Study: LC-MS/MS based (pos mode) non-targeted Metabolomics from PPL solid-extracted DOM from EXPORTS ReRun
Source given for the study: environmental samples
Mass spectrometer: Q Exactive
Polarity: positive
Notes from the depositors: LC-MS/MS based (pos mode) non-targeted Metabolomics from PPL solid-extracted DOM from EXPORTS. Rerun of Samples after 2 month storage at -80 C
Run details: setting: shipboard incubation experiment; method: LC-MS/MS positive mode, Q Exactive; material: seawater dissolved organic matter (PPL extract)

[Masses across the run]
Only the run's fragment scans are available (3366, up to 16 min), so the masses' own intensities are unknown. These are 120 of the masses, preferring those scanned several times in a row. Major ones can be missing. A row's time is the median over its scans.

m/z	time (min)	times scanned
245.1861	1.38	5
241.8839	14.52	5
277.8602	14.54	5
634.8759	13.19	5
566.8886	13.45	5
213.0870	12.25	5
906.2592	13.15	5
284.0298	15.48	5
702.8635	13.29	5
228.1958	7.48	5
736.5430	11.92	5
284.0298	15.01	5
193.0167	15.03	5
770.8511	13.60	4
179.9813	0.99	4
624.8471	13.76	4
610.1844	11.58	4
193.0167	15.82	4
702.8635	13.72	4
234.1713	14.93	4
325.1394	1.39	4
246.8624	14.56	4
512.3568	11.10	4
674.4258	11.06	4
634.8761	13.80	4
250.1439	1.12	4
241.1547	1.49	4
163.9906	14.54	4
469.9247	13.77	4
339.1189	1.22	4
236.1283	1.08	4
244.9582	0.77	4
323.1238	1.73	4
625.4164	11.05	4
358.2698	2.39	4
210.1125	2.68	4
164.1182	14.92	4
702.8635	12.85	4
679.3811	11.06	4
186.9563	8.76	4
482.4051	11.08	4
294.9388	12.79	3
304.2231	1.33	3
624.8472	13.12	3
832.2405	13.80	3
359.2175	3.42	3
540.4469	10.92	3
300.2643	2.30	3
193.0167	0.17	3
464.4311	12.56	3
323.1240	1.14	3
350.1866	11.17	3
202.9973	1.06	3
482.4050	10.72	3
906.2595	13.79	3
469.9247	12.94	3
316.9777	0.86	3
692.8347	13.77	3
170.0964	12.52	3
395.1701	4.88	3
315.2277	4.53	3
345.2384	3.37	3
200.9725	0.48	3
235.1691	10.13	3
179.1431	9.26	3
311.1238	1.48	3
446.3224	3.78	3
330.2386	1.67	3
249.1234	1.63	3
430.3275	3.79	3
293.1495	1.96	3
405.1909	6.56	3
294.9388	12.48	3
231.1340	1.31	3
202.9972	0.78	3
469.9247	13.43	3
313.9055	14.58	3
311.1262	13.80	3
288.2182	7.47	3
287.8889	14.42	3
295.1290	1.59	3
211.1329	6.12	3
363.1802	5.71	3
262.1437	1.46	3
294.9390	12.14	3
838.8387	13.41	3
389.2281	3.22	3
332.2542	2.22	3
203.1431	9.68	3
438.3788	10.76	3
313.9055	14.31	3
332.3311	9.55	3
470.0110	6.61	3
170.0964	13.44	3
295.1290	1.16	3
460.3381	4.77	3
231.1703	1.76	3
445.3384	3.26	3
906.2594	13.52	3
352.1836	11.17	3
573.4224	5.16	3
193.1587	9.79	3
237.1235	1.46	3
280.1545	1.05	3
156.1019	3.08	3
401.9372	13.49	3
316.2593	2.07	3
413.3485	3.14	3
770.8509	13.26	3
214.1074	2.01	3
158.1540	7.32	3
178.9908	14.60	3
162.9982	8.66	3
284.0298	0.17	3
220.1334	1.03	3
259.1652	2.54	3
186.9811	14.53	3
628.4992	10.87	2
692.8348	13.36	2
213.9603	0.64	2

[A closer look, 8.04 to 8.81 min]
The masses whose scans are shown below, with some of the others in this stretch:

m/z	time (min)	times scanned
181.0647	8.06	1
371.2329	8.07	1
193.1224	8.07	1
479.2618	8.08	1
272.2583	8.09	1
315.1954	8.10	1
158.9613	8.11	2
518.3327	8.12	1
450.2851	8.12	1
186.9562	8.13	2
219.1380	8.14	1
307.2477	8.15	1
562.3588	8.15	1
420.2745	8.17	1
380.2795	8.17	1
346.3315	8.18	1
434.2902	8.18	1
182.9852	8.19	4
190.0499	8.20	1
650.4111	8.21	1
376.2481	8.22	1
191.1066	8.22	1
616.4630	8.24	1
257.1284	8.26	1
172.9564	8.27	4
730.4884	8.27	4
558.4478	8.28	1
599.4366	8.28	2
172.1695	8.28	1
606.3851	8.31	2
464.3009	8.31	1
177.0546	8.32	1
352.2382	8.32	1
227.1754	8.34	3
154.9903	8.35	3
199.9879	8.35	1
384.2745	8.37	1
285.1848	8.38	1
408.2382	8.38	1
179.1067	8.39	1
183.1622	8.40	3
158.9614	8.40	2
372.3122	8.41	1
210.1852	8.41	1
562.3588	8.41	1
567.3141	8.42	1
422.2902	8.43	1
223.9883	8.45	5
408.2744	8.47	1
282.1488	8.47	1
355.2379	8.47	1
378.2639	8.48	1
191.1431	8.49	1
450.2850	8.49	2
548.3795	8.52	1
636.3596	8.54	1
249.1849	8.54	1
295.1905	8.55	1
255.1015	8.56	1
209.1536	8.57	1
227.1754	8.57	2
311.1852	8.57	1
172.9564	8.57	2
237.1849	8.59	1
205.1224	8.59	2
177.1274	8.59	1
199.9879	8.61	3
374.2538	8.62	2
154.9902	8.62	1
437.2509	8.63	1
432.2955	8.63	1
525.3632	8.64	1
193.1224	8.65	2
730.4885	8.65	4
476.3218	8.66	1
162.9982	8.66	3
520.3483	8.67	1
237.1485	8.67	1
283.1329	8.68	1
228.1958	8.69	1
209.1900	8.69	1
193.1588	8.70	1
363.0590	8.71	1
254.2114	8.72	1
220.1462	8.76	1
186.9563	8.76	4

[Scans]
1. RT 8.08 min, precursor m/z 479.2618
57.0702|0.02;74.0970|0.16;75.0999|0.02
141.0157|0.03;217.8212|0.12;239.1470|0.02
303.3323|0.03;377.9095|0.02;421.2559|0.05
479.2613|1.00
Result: Small ions: 74.0970 C4H12N+, 57.0702 C4H9+.

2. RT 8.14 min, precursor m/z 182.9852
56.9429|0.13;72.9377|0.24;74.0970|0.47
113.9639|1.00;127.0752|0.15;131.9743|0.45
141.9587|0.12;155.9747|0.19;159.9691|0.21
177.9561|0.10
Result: Likely inorganic or metal-containing ion.

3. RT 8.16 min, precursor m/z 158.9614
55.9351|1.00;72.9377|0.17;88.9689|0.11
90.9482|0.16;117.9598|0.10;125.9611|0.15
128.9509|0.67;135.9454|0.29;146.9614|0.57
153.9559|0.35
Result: Likely salt cluster ion.

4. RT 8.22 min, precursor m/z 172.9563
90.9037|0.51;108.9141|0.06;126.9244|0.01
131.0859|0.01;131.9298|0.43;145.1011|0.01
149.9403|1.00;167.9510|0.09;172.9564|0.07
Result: Likely inorganic or metal-containing ion.

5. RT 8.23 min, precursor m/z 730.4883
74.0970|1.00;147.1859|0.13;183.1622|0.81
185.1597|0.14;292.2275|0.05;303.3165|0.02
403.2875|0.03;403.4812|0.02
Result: Formula candidates: C42H68NO9+ 0.50. Top candidate: [M+H]+ of C42H67NO9. Under C42H68NO9+: fragment formulas: 292.2275 C18H30NO2+, 74.0970 C4H12N+.

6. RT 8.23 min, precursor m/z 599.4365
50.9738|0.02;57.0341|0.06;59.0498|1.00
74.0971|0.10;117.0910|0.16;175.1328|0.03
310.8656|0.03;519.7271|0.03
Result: Likely PPG (10), CC(O)COC(C)COC(C)COC(C)COC(C)COC(C)COC(C)COC(C)COC(C)COC(C)CO or a close isomer (C30H62O11, [M+H]+).
Peak assignments: 117.0910 C6H13O2+; 59.0498 C3H7O+; 57.0341 C3H5O+
Ranked candidates for C30H62O11 [M+H]+: PPG (10), CC(O)COC(C)COC(C)COC(C)COC(C)COC(C)COC(C)COC(C)COC(C)COC(C)CO (0.45); CC(O)COC(C)COC(C)COC(C)COC(C)COCC(C)OCC(C)OCC(C)OCC(C)OCC(C)O (0.11); not listed (0.44)

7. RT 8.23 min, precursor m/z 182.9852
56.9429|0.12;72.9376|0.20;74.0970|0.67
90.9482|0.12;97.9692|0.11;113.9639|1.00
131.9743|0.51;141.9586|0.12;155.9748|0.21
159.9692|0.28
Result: Likely inorganic or metal-containing ion.

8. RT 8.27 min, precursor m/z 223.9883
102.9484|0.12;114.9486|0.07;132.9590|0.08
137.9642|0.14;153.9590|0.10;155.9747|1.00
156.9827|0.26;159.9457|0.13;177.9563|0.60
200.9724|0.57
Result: Likely inorganic or metal-containing ion.

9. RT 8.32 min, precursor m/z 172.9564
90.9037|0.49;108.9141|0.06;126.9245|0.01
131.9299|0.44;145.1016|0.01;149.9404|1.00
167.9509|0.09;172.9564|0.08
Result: Likely inorganic or metal-containing ion.

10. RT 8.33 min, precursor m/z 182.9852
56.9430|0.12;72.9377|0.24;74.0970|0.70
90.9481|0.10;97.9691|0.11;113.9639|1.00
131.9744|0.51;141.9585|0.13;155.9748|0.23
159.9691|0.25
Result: Likely inorganic or metal-containing ion.

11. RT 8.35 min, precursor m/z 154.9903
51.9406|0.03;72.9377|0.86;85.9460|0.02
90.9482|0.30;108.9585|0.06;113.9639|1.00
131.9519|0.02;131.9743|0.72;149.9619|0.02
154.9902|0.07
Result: Likely inorganic or metal-containing ion.

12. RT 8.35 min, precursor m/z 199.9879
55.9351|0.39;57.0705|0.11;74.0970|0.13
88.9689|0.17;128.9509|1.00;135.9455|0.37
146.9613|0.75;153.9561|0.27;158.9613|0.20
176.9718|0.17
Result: Likely inorganic or metal-containing ion.

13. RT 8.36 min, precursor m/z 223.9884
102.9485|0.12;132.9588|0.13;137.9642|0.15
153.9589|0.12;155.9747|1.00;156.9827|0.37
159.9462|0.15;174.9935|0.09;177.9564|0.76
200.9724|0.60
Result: Likely inorganic or metal-containing ion.

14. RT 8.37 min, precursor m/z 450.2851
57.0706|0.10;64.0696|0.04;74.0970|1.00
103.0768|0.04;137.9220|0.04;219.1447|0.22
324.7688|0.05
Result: Formula candidates: C25H40NO6+ 0.19. Small ions: 74.0970 C4H12N+.

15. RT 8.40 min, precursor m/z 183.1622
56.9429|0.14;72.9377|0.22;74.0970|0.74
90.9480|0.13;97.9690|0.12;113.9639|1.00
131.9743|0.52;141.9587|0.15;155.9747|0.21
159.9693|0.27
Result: Small ions: 74.0970 C4H12N+.

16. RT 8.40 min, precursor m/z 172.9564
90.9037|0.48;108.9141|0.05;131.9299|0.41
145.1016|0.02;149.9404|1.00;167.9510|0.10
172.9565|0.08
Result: Likely inorganic or metal-containing ion.

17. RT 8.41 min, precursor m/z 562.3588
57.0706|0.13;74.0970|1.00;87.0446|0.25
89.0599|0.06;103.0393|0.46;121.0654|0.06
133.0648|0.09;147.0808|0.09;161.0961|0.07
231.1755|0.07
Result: Ion formula probably C28H52NO10+.
Peak assignments: 231.1755 C16H23O+; 161.0961 C11H13O+; 147.0808 C10H11O+; 133.0648 C9H9O+; 121.0654 C8H9O+; 103.0393 C4H7O3+; 89.0599 C4H9O2+; 87.0446 C4H7O2+; 57.0706 C4H9+

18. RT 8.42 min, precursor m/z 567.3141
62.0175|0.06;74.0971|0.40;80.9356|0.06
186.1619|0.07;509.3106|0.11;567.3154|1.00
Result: Ion formula probably C28H48NaO10+. This ion alone may not settle the call.

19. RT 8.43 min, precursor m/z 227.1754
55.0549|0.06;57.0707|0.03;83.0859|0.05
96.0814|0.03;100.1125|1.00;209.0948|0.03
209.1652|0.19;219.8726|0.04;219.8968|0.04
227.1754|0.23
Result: Likely formula C12H22N2O2 ([M+H]+, ion C12H23N2O2+).
Peak assignments: 227.1754 precursor; 209.1652 C12H21N2O+ (loss of H2O); 100.1125 C6H14N+; 83.0859 C6H11+; 55.0549 C4H7+
Ranked candidates for C12H22N2O2 [M+H]+: 1,8-diazacyclotetradecane-2,7-dione, O=C1CCCCC(=O)NCCCCCCN1 (0.37); not listed (0.63)

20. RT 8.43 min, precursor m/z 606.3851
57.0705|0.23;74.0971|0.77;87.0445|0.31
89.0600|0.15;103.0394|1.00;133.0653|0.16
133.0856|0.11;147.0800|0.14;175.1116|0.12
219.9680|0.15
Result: Ion formula probably C30H56NO11+.
Peak assignments: 175.1116 C12H15O+; 147.0800 C10H11O+; 133.0856 C6H13O3+; 133.0653 C9H9O+; 103.0394 C4H7O3+; 89.0600 C4H9O2+; 87.0445 C4H7O2+; 57.0705 C4H9+

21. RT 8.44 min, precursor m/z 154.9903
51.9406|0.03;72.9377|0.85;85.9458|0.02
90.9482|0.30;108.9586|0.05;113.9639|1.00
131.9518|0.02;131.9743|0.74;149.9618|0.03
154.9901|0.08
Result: Likely inorganic or metal-containing ion.

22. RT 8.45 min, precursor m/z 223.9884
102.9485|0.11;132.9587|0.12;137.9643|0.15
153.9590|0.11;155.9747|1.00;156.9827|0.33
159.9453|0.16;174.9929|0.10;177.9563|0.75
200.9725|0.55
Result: Likely inorganic or metal-containing ion.

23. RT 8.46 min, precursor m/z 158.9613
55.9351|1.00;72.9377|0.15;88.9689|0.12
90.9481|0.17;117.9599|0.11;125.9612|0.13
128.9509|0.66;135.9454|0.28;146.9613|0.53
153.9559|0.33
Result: Likely salt cluster ion.

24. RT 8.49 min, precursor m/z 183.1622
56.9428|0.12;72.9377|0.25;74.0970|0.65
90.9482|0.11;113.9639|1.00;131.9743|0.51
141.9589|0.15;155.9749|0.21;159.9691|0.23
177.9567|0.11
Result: Small ions: 74.0970 C4H12N+.

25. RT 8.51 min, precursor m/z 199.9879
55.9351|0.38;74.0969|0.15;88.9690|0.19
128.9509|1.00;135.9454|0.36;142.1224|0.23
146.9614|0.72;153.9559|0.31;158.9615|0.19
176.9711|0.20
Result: Likely inorganic or metal-containing ion.

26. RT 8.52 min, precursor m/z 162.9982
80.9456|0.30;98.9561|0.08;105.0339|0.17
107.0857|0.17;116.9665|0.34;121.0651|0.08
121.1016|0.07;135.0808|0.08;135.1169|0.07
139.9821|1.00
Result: Likely inorganic or metal-containing ion. This scan alone may not settle the call.

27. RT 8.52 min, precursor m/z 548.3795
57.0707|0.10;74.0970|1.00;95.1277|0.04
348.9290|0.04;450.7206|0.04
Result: Formula candidates: C28H54NO9+ 0.37. Small ions: 74.0970 C4H12N+.

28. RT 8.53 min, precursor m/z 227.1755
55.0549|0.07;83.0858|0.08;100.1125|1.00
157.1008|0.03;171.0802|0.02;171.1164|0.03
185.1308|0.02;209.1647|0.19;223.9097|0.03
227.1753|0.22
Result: Likely formula C12H22N2O2 ([M+H]+, ion C12H23N2O2+).
Peak assignments: 227.1753 precursor; 209.1647 C12H21N2O+ (loss of H2O); 100.1125 C6H14N+; 83.0858 C6H11+; 55.0549 C4H7+
Ranked candidates for C12H22N2O2 [M+H]+: 1,8-diazacyclotetradecane-2,7-dione, O=C1CCCCC(=O)NCCCCCCN1 (0.37); not listed (0.63)

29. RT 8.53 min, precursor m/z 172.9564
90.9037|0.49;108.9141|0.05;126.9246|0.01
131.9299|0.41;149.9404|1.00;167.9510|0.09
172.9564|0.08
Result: Likely inorganic or metal-containing ion.

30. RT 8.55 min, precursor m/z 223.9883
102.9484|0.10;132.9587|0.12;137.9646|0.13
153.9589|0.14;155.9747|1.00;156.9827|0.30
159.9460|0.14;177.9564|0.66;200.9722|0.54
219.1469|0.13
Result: Likely inorganic or metal-containing ion.

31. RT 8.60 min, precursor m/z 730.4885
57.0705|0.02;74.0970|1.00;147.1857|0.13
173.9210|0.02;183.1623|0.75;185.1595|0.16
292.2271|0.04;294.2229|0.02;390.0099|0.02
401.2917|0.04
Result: Formula candidates: C42H68NO9+ 0.72. Top candidate: [M+H]+ of C42H67NO9. Under C42H68NO9+: assigned product ions: 292.2271 C18H30NO2+, 74.0970 C4H12N+.

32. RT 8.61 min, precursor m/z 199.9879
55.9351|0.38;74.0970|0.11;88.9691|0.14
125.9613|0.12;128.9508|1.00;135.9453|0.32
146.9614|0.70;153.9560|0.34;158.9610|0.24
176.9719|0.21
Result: Likely inorganic or metal-containing ion.

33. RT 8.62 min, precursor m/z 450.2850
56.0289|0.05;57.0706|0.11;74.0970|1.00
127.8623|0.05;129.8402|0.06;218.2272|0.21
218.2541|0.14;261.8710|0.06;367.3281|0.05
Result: Ion formula probably C25H40NO6+. This scan alone may not settle the call.
Peak assignments: 74.0970 C4H12N+; 57.0706 C4H9+

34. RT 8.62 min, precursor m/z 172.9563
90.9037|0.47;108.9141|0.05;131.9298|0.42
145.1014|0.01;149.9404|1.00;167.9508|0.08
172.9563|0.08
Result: Likely inorganic or metal-containing ion.

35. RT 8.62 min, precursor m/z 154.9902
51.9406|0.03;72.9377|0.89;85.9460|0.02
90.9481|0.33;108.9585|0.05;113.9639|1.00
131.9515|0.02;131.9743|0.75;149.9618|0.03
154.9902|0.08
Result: Likely inorganic or metal-containing ion.

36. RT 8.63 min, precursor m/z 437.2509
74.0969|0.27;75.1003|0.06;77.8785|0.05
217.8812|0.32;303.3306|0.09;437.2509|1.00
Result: The ion is C22H38NaO7+. This ion alone may not settle the call.

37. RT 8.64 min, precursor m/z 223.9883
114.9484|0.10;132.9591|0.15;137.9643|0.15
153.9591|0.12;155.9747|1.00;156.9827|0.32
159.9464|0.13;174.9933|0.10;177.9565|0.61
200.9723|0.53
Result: Likely inorganic or metal-containing ion.

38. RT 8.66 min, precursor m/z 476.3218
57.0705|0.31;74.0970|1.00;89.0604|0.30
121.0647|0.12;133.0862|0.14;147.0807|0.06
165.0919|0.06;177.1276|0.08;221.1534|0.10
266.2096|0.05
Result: Small ions: 133.0862 C6H13O3+, 121.0647 C8H9O+, 74.0970 C4H12N+, 57.0705 C4H9+.

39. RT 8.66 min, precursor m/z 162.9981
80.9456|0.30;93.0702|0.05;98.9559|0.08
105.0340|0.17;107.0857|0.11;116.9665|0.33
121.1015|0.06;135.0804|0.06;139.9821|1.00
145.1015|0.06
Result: Likely inorganic or metal-containing ion. This scan alone may not settle the call.

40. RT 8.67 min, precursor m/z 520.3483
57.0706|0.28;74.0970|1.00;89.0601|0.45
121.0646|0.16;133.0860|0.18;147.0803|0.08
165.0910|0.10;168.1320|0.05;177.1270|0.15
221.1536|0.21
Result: Ion formula probably C26H50NO9+.
Peak assignments: 221.1536 C14H21O2+; 177.1270 C12H17O+; 165.0910 C10H13O2+; 147.0803 C10H11O+; 133.0860 C6H13O3+; 121.0646 C8H9O+; 89.0601 C4H9O2+; 57.0706 C4H9+

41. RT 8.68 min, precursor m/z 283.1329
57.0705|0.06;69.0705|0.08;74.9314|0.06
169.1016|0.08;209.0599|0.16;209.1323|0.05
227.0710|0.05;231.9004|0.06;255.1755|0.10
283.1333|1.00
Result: Likely formula C18H18O3 ([M+H]+, ion C18H19O3+).
Peak assignments: 283.1333 precursor; 227.0710 C14H11O3+ (loss of C4H8); 209.1323 C16H17+ (loss of C2H2O3); 209.0599 C14H9O2+ (loss of C4H10O); 169.1016 C13H13+; 69.0705 C5H9+; 57.0705 C4H9+
Ranked candidates for C18H18O3 [M+H]+: butyl 9-hydroxyfluorene-9-carboxylate, CCCCOC(=O)C1(O)c2ccccc2-c2ccccc21 (0.15); 7-(2H-chromen-3-yl)-3-methylocta-2,4,6-trienoic acid, CC(C=CC=C(C)C1=Cc2ccccc2OC1)=CC(=O)O (0.03); not listed (0.82)

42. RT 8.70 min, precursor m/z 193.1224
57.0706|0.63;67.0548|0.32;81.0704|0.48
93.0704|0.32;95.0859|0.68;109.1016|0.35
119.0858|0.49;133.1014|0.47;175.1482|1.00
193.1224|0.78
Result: Likely formula C12H16O2 ([M+H]+, ion C12H17O2+).
Peak assignments: 193.1224 precursor; 133.1014 C10H13+ (loss of C2H4O2); 119.0858 C9H11+ (loss of C3H6O2); 109.1016 C8H13+ (loss of C4H4O2); 95.0859 C7H11+ (loss of C5H6O2); 93.0704 C7H9+; 81.0704 C6H9+; 67.0548 C5H7+; 57.0706 C4H9+

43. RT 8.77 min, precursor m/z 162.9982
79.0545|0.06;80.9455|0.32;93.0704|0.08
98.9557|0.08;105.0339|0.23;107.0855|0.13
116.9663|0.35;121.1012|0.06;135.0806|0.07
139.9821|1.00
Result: Likely inorganic or metal-containing ion. This scan alone may not settle the call.

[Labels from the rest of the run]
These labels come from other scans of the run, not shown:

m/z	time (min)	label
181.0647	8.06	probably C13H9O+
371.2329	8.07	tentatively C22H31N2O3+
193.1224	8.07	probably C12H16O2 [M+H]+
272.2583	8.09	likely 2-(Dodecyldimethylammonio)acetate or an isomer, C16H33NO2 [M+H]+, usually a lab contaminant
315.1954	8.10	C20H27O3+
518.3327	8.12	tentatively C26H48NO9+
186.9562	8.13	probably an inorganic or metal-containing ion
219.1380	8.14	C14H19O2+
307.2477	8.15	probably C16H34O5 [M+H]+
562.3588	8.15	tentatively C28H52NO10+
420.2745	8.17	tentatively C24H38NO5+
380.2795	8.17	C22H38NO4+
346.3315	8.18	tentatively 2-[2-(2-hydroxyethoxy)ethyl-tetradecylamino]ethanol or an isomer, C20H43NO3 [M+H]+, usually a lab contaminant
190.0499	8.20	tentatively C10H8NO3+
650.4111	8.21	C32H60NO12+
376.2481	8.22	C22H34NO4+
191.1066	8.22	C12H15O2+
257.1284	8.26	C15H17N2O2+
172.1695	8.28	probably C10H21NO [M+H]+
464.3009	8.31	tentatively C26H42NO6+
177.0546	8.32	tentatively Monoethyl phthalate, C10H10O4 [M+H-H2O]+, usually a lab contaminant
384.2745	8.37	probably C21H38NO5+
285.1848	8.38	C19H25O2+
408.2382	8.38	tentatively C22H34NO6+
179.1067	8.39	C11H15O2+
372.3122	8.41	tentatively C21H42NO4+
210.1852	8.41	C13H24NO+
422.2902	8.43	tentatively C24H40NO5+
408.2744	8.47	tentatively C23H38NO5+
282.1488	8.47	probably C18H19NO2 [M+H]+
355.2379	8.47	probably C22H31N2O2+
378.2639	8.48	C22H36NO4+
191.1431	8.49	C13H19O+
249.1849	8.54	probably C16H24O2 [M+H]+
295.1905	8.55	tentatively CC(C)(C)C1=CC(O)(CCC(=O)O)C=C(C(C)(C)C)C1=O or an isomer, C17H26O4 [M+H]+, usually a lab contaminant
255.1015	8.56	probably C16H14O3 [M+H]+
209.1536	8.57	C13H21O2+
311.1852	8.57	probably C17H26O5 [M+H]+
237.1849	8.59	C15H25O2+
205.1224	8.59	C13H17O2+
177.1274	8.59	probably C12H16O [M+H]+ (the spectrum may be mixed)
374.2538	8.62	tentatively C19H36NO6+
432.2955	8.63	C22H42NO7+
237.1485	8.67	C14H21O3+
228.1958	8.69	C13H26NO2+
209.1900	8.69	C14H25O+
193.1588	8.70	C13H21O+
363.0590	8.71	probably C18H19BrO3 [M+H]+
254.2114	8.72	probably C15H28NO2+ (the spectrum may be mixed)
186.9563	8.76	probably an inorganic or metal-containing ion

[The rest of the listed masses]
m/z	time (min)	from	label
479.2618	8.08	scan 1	not assigned
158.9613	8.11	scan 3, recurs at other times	probably a salt cluster ion (perhaps background, or a peak's tail)
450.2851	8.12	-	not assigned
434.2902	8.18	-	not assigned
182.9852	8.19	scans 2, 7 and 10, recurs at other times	probably an inorganic or metal-containing ion (perhaps background, or a peak's tail)
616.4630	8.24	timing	probably [M+NH4]+ of the molecule that gives 599.4366 (likely PPG (10) or an isomer), usually a lab contaminant
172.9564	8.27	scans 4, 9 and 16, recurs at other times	probably an inorganic or metal-containing ion (perhaps background, or a peak's tail)
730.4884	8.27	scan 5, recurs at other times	not assigned (perhaps background, or a peak's tail)
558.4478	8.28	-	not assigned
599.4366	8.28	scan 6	likely PPG (10) or an isomer, C30H62O11 [M+H]+, usually a lab contaminant
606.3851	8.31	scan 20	tentatively C30H56NO11+
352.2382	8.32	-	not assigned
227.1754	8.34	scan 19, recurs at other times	probably C12H22N2O2 [M+H]+ (perhaps background, or a peak's tail)
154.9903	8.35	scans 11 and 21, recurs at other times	probably an inorganic or metal-containing ion (perhaps background, or a peak's tail)
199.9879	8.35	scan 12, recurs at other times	probably an inorganic or metal-containing ion (perhaps background, or a peak's tail)
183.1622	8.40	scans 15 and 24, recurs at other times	not assigned (perhaps background, or a peak's tail)
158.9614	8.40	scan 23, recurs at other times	probably a salt cluster ion (perhaps background, or a peak's tail)
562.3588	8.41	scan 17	tentatively C28H52NO10+
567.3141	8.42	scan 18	tentatively C28H48NaO10+
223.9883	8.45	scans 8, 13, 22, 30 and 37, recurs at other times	probably an inorganic or metal-containing ion (perhaps background, or a peak's tail)
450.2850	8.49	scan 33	tentatively C25H40NO6+
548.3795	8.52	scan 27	not assigned
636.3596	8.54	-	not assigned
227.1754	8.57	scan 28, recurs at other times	probably C12H22N2O2 [M+H]+ (perhaps background, or a peak's tail)
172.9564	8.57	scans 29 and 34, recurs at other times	probably an inorganic or metal-containing ion (perhaps background, or a peak's tail)
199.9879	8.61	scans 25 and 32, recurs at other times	probably an inorganic or metal-containing ion (perhaps background, or a peak's tail)
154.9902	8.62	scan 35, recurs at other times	probably an inorganic or metal-containing ion (perhaps background, or a peak's tail)
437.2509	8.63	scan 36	probably C22H38NaO7+
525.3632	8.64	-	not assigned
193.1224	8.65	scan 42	probably C12H16O2 [M+H]+
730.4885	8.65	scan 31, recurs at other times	not assigned (perhaps background, or a peak's tail)
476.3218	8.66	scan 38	not assigned
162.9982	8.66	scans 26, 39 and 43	probably an inorganic or metal-containing ion
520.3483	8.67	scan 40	tentatively C26H50NO9+
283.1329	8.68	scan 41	probably C18H18O3 [M+H]+
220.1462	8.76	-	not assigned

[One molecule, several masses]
- At 8.28 min, 2 masses probably come from one molecule, likely PPG (10) or an isomer (C30H62O11), usually a lab contaminant: 599.4366 [M+H]+ and 616.4630 [M+NH4]+.